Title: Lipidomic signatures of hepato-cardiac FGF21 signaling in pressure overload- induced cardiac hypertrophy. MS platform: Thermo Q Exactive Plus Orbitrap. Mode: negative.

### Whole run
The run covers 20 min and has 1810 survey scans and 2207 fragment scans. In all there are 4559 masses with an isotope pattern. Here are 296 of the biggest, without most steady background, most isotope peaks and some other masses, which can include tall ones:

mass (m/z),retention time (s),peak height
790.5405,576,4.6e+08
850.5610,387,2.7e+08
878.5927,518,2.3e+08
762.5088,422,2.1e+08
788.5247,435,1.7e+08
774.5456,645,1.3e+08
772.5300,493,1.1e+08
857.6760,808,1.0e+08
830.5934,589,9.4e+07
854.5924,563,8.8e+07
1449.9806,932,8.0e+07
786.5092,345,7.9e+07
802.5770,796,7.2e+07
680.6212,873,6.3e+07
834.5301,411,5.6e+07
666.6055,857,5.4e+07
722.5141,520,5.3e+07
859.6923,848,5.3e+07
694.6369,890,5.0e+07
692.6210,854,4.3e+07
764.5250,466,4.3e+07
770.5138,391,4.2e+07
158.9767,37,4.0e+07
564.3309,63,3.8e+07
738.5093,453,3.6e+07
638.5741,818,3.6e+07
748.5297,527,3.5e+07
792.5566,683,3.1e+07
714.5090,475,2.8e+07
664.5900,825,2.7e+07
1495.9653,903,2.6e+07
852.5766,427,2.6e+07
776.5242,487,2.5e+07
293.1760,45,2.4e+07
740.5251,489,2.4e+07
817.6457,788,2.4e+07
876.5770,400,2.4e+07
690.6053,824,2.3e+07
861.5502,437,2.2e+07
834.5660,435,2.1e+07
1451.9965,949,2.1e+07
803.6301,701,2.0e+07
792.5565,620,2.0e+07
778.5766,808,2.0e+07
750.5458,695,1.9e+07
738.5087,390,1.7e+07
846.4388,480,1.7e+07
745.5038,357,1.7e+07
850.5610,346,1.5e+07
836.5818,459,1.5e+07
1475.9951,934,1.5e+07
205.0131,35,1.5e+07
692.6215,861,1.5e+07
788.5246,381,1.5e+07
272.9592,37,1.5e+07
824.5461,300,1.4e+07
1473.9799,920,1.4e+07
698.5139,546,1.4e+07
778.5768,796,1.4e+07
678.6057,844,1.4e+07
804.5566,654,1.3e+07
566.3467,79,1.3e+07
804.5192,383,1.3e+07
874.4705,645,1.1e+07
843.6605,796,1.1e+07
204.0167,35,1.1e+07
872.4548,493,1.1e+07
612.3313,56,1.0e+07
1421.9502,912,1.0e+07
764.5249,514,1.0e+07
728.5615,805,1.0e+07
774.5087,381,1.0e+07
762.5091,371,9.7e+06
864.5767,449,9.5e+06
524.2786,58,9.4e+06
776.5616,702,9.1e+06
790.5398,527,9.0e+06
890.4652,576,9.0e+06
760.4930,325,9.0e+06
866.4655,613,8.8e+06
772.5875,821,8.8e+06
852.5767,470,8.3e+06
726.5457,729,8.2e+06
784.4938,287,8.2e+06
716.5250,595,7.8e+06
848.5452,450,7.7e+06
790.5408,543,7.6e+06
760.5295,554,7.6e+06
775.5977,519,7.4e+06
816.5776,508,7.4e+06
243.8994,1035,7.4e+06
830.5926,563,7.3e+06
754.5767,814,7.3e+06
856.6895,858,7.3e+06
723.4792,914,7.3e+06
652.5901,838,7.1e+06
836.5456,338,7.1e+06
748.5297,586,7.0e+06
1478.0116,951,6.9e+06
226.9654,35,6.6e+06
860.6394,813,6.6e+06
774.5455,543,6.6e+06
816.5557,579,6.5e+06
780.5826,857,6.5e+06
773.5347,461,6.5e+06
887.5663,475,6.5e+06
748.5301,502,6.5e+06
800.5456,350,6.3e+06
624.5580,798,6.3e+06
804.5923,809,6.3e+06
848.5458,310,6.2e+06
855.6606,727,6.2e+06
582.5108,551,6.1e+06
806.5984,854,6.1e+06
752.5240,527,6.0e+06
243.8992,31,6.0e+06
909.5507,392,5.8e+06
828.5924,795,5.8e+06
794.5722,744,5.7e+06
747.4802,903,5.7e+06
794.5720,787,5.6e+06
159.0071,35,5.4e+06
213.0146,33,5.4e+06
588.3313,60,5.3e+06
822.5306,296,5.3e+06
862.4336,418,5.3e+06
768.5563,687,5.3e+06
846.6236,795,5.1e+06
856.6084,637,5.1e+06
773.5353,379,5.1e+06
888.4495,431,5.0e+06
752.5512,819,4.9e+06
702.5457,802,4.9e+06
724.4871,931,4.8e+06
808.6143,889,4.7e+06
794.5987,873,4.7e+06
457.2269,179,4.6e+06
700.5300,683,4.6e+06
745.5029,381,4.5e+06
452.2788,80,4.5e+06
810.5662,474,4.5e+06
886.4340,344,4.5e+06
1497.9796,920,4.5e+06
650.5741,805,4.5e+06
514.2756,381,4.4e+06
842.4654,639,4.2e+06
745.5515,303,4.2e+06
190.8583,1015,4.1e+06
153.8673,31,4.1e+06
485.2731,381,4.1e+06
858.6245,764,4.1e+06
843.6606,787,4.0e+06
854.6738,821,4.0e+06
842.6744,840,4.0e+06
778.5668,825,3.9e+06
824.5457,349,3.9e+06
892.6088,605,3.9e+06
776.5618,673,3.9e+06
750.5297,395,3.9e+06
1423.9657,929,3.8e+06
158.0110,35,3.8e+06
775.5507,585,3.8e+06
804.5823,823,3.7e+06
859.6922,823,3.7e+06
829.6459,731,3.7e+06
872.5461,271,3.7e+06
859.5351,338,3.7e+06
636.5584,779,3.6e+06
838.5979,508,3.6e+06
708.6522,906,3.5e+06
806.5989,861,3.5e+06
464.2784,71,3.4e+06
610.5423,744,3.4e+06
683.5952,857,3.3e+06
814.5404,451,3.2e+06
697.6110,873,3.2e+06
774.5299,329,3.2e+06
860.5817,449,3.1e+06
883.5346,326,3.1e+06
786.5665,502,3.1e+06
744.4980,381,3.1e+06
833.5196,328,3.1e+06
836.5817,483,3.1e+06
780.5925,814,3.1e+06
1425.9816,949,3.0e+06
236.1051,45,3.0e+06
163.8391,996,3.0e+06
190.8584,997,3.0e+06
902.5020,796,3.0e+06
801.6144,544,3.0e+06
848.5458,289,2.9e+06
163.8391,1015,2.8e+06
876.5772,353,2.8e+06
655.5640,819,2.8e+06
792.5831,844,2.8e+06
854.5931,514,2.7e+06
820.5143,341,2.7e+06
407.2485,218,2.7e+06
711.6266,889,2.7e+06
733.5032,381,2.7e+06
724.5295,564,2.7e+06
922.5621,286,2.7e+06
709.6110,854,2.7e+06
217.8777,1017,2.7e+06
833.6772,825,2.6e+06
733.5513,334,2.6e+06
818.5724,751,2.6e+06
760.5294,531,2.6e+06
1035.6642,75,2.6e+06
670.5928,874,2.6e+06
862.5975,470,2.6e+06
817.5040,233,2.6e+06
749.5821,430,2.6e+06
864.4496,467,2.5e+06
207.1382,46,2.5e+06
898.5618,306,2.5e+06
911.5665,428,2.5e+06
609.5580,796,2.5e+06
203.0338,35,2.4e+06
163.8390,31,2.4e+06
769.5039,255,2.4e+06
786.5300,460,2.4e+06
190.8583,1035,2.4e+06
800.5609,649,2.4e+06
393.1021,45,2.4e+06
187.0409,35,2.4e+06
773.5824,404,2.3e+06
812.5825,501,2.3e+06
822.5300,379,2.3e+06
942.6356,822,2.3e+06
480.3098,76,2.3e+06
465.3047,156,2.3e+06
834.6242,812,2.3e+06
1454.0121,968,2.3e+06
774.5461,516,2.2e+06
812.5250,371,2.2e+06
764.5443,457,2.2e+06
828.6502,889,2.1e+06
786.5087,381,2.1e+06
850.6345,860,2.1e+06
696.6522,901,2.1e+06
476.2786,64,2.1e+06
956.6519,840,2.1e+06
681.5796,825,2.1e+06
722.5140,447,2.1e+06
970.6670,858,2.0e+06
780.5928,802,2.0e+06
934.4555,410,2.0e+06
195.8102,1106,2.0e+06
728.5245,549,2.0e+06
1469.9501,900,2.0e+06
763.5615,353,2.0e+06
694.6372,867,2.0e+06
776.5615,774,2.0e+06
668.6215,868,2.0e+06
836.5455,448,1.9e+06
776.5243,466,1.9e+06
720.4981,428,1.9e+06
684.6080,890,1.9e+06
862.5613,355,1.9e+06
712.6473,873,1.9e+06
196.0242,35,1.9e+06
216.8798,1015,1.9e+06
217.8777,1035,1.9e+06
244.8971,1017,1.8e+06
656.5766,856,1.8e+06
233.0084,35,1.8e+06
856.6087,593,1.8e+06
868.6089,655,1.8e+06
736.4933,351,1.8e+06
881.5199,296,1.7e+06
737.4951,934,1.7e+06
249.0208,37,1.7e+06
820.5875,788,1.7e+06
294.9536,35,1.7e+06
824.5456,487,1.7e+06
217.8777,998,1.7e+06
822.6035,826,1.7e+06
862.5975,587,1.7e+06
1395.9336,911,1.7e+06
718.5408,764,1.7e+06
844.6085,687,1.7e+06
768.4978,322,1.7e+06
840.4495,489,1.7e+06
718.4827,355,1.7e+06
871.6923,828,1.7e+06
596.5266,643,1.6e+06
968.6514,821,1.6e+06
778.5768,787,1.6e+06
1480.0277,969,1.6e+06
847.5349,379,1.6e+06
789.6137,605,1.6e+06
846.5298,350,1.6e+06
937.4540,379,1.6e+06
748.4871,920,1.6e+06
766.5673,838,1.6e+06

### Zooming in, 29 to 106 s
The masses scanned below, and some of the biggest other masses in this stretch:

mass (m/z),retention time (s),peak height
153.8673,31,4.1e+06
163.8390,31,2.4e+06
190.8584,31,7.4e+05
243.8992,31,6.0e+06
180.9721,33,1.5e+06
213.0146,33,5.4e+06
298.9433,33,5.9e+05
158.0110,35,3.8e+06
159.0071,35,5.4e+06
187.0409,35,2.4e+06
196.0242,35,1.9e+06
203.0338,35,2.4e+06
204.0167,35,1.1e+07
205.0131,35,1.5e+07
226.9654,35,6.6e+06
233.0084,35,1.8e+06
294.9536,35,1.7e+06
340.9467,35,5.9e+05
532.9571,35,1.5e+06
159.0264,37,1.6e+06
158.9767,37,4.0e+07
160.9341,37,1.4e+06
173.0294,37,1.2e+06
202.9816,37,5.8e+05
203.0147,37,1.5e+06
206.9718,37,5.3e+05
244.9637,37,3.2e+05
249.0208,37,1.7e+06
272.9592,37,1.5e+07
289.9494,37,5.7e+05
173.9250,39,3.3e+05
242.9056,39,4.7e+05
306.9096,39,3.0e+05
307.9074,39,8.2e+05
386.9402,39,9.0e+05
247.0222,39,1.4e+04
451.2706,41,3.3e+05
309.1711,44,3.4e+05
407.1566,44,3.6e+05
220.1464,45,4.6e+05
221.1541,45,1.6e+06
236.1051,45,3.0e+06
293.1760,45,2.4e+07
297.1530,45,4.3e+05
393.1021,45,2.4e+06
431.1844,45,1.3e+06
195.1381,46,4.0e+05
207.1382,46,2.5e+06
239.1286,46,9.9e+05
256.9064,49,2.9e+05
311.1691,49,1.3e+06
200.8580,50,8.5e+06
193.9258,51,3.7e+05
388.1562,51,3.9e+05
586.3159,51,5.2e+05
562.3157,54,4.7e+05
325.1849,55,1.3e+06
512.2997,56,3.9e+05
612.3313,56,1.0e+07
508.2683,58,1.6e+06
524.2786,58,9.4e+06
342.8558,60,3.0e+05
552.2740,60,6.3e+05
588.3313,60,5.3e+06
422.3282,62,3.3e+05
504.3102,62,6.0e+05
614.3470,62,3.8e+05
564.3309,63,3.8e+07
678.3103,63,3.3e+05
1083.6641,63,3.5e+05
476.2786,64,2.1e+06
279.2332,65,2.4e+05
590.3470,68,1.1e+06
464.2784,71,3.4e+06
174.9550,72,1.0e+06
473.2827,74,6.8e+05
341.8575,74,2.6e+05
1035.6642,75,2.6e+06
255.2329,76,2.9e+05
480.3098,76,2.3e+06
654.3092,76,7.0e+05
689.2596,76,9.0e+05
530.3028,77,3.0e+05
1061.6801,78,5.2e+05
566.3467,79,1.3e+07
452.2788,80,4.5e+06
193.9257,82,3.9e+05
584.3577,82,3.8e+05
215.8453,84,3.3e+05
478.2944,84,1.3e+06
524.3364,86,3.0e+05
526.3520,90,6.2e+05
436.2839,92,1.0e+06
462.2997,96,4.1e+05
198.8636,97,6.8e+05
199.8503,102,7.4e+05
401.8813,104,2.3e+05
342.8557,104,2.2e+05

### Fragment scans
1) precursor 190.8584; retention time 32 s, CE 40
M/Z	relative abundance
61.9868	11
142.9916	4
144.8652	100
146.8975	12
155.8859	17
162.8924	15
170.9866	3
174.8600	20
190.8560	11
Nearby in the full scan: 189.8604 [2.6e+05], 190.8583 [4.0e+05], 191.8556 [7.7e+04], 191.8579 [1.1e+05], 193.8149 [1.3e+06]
Reads as inorganic or metal-containing ion.

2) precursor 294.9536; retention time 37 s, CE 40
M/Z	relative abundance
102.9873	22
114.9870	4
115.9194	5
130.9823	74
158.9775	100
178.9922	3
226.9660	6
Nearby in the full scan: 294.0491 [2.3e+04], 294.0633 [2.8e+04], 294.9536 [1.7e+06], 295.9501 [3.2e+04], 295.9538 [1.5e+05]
Reads as inorganic or metal-containing ion.

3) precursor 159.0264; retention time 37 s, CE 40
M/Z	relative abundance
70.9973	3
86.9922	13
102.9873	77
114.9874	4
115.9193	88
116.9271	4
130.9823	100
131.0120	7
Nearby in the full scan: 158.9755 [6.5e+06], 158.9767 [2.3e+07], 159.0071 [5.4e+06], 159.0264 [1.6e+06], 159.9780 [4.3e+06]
Reads as inorganic or metal-containing ion. The spectrum may be mixed.

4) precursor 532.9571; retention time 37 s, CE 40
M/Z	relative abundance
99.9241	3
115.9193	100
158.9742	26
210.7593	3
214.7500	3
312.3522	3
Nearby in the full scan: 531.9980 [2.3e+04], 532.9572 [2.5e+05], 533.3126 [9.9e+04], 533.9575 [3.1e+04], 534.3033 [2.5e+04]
Reads as inorganic or metal-containing ion.

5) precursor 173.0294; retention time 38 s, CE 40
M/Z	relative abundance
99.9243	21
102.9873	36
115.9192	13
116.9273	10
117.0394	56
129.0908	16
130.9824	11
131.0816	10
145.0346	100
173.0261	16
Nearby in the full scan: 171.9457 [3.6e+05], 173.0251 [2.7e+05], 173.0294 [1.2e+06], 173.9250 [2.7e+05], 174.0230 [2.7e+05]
Losses from the precursor: CO to 145.0346, C3H6 to 130.9824.

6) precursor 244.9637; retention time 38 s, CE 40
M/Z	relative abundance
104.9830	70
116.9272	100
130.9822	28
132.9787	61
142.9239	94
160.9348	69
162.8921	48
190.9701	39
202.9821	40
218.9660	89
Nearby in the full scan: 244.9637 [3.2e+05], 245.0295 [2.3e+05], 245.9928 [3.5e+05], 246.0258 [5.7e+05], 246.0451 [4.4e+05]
Reads as inorganic or metal-containing ion. The spectrum may be mixed.

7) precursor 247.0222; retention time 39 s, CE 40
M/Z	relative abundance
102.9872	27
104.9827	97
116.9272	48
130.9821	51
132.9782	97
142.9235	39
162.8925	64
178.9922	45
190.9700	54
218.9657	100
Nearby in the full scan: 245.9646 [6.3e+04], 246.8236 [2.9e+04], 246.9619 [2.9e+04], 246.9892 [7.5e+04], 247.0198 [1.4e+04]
Reads as inorganic or metal-containing ion. The spectrum may be mixed.

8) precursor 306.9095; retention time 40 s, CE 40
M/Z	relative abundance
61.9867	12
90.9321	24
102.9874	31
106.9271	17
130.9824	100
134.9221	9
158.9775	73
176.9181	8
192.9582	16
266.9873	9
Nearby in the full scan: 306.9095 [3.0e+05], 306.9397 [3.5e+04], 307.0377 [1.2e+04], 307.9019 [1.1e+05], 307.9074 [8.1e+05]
Reads as inorganic or metal-containing ion.

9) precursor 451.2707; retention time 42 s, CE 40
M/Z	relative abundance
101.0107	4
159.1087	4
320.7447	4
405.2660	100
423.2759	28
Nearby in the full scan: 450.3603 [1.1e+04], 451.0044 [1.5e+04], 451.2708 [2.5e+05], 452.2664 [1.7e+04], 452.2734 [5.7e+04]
Ion formula C25H39O7-; adduct and structure open.

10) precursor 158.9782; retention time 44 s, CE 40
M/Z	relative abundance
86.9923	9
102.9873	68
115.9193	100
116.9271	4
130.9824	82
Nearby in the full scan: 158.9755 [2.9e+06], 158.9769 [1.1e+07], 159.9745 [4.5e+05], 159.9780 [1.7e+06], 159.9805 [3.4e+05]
Reads as inorganic or metal-containing ion.

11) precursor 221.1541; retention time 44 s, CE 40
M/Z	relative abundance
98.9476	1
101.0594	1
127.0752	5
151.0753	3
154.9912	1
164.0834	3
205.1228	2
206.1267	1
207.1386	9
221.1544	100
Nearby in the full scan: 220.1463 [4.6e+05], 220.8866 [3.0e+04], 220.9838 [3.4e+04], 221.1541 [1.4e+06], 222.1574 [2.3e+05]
[M-H]- of C14H22O2; best candidate, uncertain: 2,5-Di-tert-butylhydroquinone, CC(C)(C)c1cc(O)c(C(C)(C)C)cc1O. Likely class: Benzene and substituted derivatives.
Structure candidates for C14H22O2 [M-H]-, most likely first:
- 70% 2,5-Di-tert-butylhydroquinone, CC(C)(C)c1cc(O)c(C(C)(C)C)cc1O
- 6% 2,6-Di-tert-butylhydroquinone, CC(C)(C)c1cc(O)cc(C(C)(C)C)c1O
- 24% something else
Peaks:
- 164.0834 C10H12O2-•
- 205.1228 C13H17O2- loss of CH4
- 207.1386 C13H19O2- loss of CH2
- 221.1544 C14H21O2- precursor

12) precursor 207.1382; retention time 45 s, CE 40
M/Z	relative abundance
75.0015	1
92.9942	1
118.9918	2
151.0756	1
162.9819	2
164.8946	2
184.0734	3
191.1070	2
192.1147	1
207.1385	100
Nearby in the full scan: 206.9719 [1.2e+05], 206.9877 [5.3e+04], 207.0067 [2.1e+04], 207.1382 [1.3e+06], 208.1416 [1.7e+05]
Comes out with scan 11, which has this ion among its fragments, so it may be a piece broken off in the ion source. From this scan alone: Tentative composition C13H19O2-.

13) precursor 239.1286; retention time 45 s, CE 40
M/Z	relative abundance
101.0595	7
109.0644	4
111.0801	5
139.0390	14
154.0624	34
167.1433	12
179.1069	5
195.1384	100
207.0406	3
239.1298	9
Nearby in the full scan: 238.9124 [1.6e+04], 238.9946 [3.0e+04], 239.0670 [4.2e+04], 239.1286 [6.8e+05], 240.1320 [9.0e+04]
Likely formula C13H20O4 ([M-H]-, ion C13H19O4-). This scan alone may not settle the call.
Peaks:
- 139.0390 C7H7O3-
- 154.0624 C8H10O3-•
- 167.1433 C11H19O- loss of C2O3
- 179.1069 C11H15O2- loss of C2H4O2
- 195.1384 C12H19O2- loss of CO2
- 239.1298 C13H19O4- precursor

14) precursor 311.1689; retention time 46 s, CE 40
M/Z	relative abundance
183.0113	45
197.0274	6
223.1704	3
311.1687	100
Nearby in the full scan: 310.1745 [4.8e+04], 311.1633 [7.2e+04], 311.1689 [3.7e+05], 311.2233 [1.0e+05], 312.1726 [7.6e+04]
Tentative composition C17H27O3S-. This spectrum alone may not be enough to confirm it.
Structure candidates for C17H28O3S [M-H]-, most likely first:
- 5% 4-undecan-3-ylbenzenesulfonic acid, CCCCCCCCC(CC)c1ccc(S(=O)(=O)O)cc1
- 5% 4-undecylbenzenesulfonic acid, CCCCCCCCCCCc1ccc(S(=O)(=O)O)cc1
- 3% C11-LAS, CCCCCCC(CCCC)c1ccc(S(=O)(=O)O)cc1
- 3% 4-undecan-6-ylbenzenesulfonic acid, CCCCCC(CCCCC)c1ccc(S(=O)(=O)O)cc1
- 3% 4-undecan-4-ylbenzenesulfonic acid, CCCCCCCC(CCC)c1ccc(S(=O)(=O)O)cc1 (in silico)
- 81% something else
Peaks:
- 183.0113 C8H7O3S-
- 197.0274 C9H9O3S-
- 223.1704 C14H23O2- loss of C3H4OS
- 311.1687 C17H27O3S- precursor

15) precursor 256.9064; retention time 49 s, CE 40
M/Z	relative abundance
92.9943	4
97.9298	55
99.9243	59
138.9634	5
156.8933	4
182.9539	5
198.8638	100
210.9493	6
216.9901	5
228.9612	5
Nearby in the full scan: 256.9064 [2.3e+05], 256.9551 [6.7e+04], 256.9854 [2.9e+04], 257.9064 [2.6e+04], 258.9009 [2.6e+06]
Reads as inorganic or metal-containing ion.

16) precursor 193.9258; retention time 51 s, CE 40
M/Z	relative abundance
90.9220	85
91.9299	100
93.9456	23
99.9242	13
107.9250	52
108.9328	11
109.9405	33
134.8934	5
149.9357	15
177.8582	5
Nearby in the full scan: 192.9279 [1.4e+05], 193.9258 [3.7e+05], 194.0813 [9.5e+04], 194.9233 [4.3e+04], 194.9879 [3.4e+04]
Reads as inorganic or metal-containing ion.

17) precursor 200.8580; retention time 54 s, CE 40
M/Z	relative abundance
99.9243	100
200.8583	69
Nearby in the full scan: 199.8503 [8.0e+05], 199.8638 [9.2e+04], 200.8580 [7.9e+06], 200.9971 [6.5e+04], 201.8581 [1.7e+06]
Reads as inorganic or metal-containing ion.

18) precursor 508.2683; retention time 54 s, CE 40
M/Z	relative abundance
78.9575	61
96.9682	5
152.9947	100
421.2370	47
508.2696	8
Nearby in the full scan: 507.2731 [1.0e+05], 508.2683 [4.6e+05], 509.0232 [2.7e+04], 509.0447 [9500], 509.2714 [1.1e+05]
Probably LPS 17:1, C23H44NO9P, as [M-H]-.

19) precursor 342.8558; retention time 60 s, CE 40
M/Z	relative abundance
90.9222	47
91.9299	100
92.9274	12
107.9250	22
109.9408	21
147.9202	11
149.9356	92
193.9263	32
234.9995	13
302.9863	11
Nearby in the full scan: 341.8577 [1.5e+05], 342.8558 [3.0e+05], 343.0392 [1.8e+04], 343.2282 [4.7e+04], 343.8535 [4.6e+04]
Reads as inorganic or metal-containing ion.

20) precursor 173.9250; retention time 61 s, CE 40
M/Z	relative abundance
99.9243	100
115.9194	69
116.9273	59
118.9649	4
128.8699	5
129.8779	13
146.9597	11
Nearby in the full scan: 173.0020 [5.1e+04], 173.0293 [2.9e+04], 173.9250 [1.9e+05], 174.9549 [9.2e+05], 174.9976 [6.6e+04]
Reads as inorganic or metal-containing ion.

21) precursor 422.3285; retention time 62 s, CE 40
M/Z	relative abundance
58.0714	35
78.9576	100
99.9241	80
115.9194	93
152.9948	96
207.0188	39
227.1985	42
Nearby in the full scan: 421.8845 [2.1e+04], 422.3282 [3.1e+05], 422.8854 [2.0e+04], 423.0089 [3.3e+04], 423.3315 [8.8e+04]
Tentative composition C25H44NO4-. This scan alone may not settle the call. Much of the strong signal is not assigned to this ion.

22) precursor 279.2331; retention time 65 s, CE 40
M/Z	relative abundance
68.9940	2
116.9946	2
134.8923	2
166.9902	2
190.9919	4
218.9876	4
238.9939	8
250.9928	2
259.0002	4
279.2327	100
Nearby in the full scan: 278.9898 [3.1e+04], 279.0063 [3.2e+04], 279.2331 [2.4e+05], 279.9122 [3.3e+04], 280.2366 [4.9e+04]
Ion formula C18H31O2-; adduct and structure open. This scan alone may not settle the call.

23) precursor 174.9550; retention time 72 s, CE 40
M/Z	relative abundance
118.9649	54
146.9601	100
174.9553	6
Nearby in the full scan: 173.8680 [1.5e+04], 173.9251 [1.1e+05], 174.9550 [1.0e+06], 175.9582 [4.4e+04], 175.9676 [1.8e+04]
Reads as inorganic or metal-containing ion. This scan alone may not settle the call.

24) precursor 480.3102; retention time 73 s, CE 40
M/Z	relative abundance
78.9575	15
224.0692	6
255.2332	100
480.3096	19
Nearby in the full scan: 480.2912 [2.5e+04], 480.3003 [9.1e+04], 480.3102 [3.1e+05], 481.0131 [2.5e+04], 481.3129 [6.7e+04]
Likely formula C23H48NO7P ([M-H]-, ion C23H47NO7P-).
Peaks:
- 224.0692 C7H15NO5P-
- 255.2332 C16H31O2-
- 480.3096 C23H47NO7P- precursor

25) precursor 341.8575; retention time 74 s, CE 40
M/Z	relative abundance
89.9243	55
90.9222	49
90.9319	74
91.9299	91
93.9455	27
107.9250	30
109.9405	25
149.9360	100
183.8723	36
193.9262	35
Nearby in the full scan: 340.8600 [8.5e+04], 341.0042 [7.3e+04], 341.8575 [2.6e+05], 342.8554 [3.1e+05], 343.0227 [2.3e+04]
Reads as inorganic or metal-containing ion.

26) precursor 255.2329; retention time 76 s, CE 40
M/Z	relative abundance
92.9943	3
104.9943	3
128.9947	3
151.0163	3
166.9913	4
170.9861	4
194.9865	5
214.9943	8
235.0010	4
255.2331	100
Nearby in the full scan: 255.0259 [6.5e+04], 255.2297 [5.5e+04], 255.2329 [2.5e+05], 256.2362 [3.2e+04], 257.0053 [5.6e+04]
Comes out with scan 24, whose fragments include this mass, so it may be a piece formed before the scan. From this scan alone: Ion formula C16H31O2-; adduct and structure open. Possibly formed in the source.

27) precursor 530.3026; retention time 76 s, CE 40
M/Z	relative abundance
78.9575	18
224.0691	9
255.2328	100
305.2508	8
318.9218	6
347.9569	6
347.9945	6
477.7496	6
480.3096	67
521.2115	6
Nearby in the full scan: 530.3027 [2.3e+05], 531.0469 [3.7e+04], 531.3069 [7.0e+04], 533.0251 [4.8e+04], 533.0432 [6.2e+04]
Ranked ion formulas (unconfirmed): C23H50NO8P2- 0.71. If C23H50NO8P2-: peaks explained: 255.2328 C16H31O2-, 224.0691 C7H15NO5P-.

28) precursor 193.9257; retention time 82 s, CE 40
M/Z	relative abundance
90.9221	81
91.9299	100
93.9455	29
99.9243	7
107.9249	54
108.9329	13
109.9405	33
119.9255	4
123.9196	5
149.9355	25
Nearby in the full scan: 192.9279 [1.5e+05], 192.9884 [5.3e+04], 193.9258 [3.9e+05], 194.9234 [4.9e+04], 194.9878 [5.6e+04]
Reads as inorganic or metal-containing ion.

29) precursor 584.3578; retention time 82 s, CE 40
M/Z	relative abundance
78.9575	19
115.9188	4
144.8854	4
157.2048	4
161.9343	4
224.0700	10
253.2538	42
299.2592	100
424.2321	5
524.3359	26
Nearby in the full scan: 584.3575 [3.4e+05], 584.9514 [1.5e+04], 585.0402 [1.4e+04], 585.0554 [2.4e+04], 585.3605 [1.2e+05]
A weak lead: LPC 18:0;O, C26H54NO8P, [M+HCOO]-.
Peaks:
- 224.0700 C7H15NO5P-
- 253.2538 C17H33O-
- 299.2592 C18H35O3-
- 524.3359 C25H51NO8P- loss of C2H4O2

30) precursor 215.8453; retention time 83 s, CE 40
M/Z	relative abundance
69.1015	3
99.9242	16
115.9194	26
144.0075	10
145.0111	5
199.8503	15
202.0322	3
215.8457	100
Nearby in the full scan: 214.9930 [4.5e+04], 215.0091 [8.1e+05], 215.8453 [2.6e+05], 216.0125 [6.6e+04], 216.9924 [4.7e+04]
Reads as inorganic or metal-containing ion.

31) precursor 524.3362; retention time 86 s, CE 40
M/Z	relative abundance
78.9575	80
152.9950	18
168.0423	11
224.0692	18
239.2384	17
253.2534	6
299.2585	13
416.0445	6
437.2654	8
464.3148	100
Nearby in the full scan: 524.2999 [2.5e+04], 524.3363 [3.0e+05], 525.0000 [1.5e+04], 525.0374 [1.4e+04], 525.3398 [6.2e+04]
Likely formula C24H50NO6P ([M+HCOO]-, ion C25H51NO8P-). Likely class: Glycerophospholipids.
Peaks:
- 152.9950 C3H6O5P-
- 168.0423 C4H11NO4P-
- 224.0692 C7H15NO5P-
- 239.2384 C16H31O-
- 253.2534 C17H33O-
- 299.2585 C18H35O3-
- 464.3148 C23H47NO6P- loss of C2H4O2

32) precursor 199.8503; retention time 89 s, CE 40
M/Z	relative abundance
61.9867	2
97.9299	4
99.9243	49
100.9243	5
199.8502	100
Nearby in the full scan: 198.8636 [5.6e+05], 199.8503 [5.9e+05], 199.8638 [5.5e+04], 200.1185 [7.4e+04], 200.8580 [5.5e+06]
Reads as inorganic or metal-containing ion.

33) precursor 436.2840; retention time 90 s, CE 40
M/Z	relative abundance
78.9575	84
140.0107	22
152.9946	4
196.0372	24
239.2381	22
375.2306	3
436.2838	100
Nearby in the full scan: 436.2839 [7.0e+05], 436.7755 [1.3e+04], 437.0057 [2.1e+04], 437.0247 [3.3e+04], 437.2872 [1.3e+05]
Ion formula C21H43NO6P-; adduct and structure open.

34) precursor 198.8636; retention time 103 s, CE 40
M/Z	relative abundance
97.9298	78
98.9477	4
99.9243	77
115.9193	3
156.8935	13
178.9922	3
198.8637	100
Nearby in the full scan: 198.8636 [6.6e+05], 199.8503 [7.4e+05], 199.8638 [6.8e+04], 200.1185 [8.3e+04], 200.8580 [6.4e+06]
Reads as inorganic or metal-containing ion.

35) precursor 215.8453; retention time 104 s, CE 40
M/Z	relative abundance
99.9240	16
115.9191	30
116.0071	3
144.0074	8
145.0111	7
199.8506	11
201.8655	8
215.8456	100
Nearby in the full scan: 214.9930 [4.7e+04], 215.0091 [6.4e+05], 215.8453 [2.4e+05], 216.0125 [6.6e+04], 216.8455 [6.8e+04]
Reads as inorganic or metal-containing ion.

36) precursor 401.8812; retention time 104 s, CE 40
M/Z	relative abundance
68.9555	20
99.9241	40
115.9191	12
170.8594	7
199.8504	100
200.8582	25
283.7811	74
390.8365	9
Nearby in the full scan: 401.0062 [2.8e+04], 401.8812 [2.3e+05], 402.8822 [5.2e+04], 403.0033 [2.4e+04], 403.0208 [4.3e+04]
Reads as inorganic or metal-containing ion.

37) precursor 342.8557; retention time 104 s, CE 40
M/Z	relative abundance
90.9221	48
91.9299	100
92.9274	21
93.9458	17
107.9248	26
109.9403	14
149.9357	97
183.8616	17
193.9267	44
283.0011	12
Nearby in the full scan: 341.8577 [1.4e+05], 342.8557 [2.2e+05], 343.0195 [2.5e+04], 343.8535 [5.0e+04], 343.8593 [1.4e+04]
Reads as inorganic or metal-containing ion.

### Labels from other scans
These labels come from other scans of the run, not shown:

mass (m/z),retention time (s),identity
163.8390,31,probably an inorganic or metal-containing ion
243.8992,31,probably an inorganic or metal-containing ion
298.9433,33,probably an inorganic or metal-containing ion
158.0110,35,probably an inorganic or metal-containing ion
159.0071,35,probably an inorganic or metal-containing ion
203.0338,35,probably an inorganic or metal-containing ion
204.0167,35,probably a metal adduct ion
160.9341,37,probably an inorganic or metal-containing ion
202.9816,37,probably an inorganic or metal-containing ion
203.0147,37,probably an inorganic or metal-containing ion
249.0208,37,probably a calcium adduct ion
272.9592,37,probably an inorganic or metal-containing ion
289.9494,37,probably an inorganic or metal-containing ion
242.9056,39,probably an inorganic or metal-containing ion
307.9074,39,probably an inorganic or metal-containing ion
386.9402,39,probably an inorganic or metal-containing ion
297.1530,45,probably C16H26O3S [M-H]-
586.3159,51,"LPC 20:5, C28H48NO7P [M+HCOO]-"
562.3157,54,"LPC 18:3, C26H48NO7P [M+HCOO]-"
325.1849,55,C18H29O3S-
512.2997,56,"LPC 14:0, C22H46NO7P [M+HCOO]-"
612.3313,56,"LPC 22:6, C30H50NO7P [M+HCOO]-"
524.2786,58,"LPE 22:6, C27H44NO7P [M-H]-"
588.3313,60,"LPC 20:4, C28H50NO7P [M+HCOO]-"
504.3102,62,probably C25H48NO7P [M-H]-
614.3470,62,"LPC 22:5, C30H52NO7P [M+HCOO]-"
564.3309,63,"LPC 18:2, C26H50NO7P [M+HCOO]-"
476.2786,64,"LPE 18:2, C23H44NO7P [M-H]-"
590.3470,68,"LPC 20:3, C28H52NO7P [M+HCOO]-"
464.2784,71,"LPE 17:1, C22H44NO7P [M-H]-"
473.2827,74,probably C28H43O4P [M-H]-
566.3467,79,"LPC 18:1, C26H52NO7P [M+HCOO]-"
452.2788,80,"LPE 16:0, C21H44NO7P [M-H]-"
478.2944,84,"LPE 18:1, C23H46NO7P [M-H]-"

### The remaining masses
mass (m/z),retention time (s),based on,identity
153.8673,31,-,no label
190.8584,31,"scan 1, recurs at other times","probably an inorganic or metal-containing ion (perhaps background, or a peak's tail)"
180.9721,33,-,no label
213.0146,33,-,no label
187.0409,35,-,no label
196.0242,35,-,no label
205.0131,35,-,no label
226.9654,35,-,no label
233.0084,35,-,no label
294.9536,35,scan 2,probably an inorganic or metal-containing ion
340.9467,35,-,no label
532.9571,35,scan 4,probably an inorganic or metal-containing ion
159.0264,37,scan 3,probably an inorganic or metal-containing ion
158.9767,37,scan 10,probably an inorganic or metal-containing ion
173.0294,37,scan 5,no label
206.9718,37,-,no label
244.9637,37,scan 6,probably an inorganic or metal-containing ion
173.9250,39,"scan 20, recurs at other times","probably an inorganic or metal-containing ion (perhaps background, or a peak's tail)"
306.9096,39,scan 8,probably an inorganic or metal-containing ion
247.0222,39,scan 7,probably an inorganic or metal-containing ion
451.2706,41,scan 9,probably C25H39O7-
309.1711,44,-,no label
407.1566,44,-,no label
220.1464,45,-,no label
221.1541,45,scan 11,"tentatively 2,5-Di-tert-butylhydroquinone, C14H22O2 [M-H]-, usually a lab contaminant"
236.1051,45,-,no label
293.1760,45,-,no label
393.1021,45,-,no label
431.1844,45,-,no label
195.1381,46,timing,probably an in-source fragment of the molecule that gives 239.1286 (C13H20O4)
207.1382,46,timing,"probably an in-source fragment of the molecule that gives 221.1541 (tentatively 2,5-Di-tert-butylhydroquinone), usually a lab contaminant"
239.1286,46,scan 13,probably C13H20O4 [M-H]-
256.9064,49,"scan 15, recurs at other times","probably an inorganic or metal-containing ion (perhaps background, or a peak's tail)"
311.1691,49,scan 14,tentatively C17H27O3S-
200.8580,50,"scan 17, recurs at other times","probably an inorganic or metal-containing ion (perhaps background, or a peak's tail)"
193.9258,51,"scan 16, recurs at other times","probably an inorganic or metal-containing ion (perhaps background, or a peak's tail)"
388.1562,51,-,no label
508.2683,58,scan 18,"likely LPS 17:1, C23H44NO9P [M-H]-"
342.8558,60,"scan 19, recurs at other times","probably an inorganic or metal-containing ion (perhaps background, or a peak's tail)"
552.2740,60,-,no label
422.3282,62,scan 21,tentatively C25H44NO4- (the spectrum may be mixed)
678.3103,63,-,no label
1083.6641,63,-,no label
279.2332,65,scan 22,probably C18H31O2-
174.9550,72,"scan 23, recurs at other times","probably an inorganic or metal-containing ion (perhaps background, or a peak's tail)"
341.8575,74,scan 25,probably an inorganic or metal-containing ion
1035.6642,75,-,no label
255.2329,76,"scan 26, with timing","C16H31O2-, probably an in-source fragment of the molecule that gives 480.3098 (C23H48NO7P)"
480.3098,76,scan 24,probably C23H48NO7P [M-H]-
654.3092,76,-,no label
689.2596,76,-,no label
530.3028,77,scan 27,no label
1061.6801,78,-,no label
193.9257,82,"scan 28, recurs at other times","probably an inorganic or metal-containing ion (perhaps background, or a peak's tail)"
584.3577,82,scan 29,"tentatively LPC 18:0;O, C26H54NO8P [M+HCOO]-"
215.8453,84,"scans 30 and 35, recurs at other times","probably an inorganic or metal-containing ion (perhaps background, or a peak's tail)"
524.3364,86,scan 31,probably C24H50NO6P [M+HCOO]-
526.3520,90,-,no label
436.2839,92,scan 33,probably C21H43NO6P-
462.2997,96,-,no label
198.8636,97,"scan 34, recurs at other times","probably an inorganic or metal-containing ion (perhaps background, or a peak's tail)"
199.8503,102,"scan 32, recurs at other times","probably an inorganic or metal-containing ion (perhaps background, or a peak's tail)"
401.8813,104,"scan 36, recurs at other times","probably an inorganic or metal-containing ion (perhaps background, or a peak's tail)"
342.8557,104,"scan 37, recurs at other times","probably an inorganic or metal-containing ion (perhaps background, or a peak's tail)"

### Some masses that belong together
- At 45 s, 2 masses probably come from one molecule, tentatively 2,5-Di-tert-butylhydroquinone (C14H22O2), usually a lab contaminant: 221.1541 [M-H]- and 207.1382 fragment.
- At 46 s, 2 masses probably come from one molecule, C13H20O4: 239.1286 [M-H]- and 195.1381 fragment.
- At 76 s, 2 masses probably come from one molecule, C23H48NO7P: 480.3098 [M-H]- and 255.2329 fragment.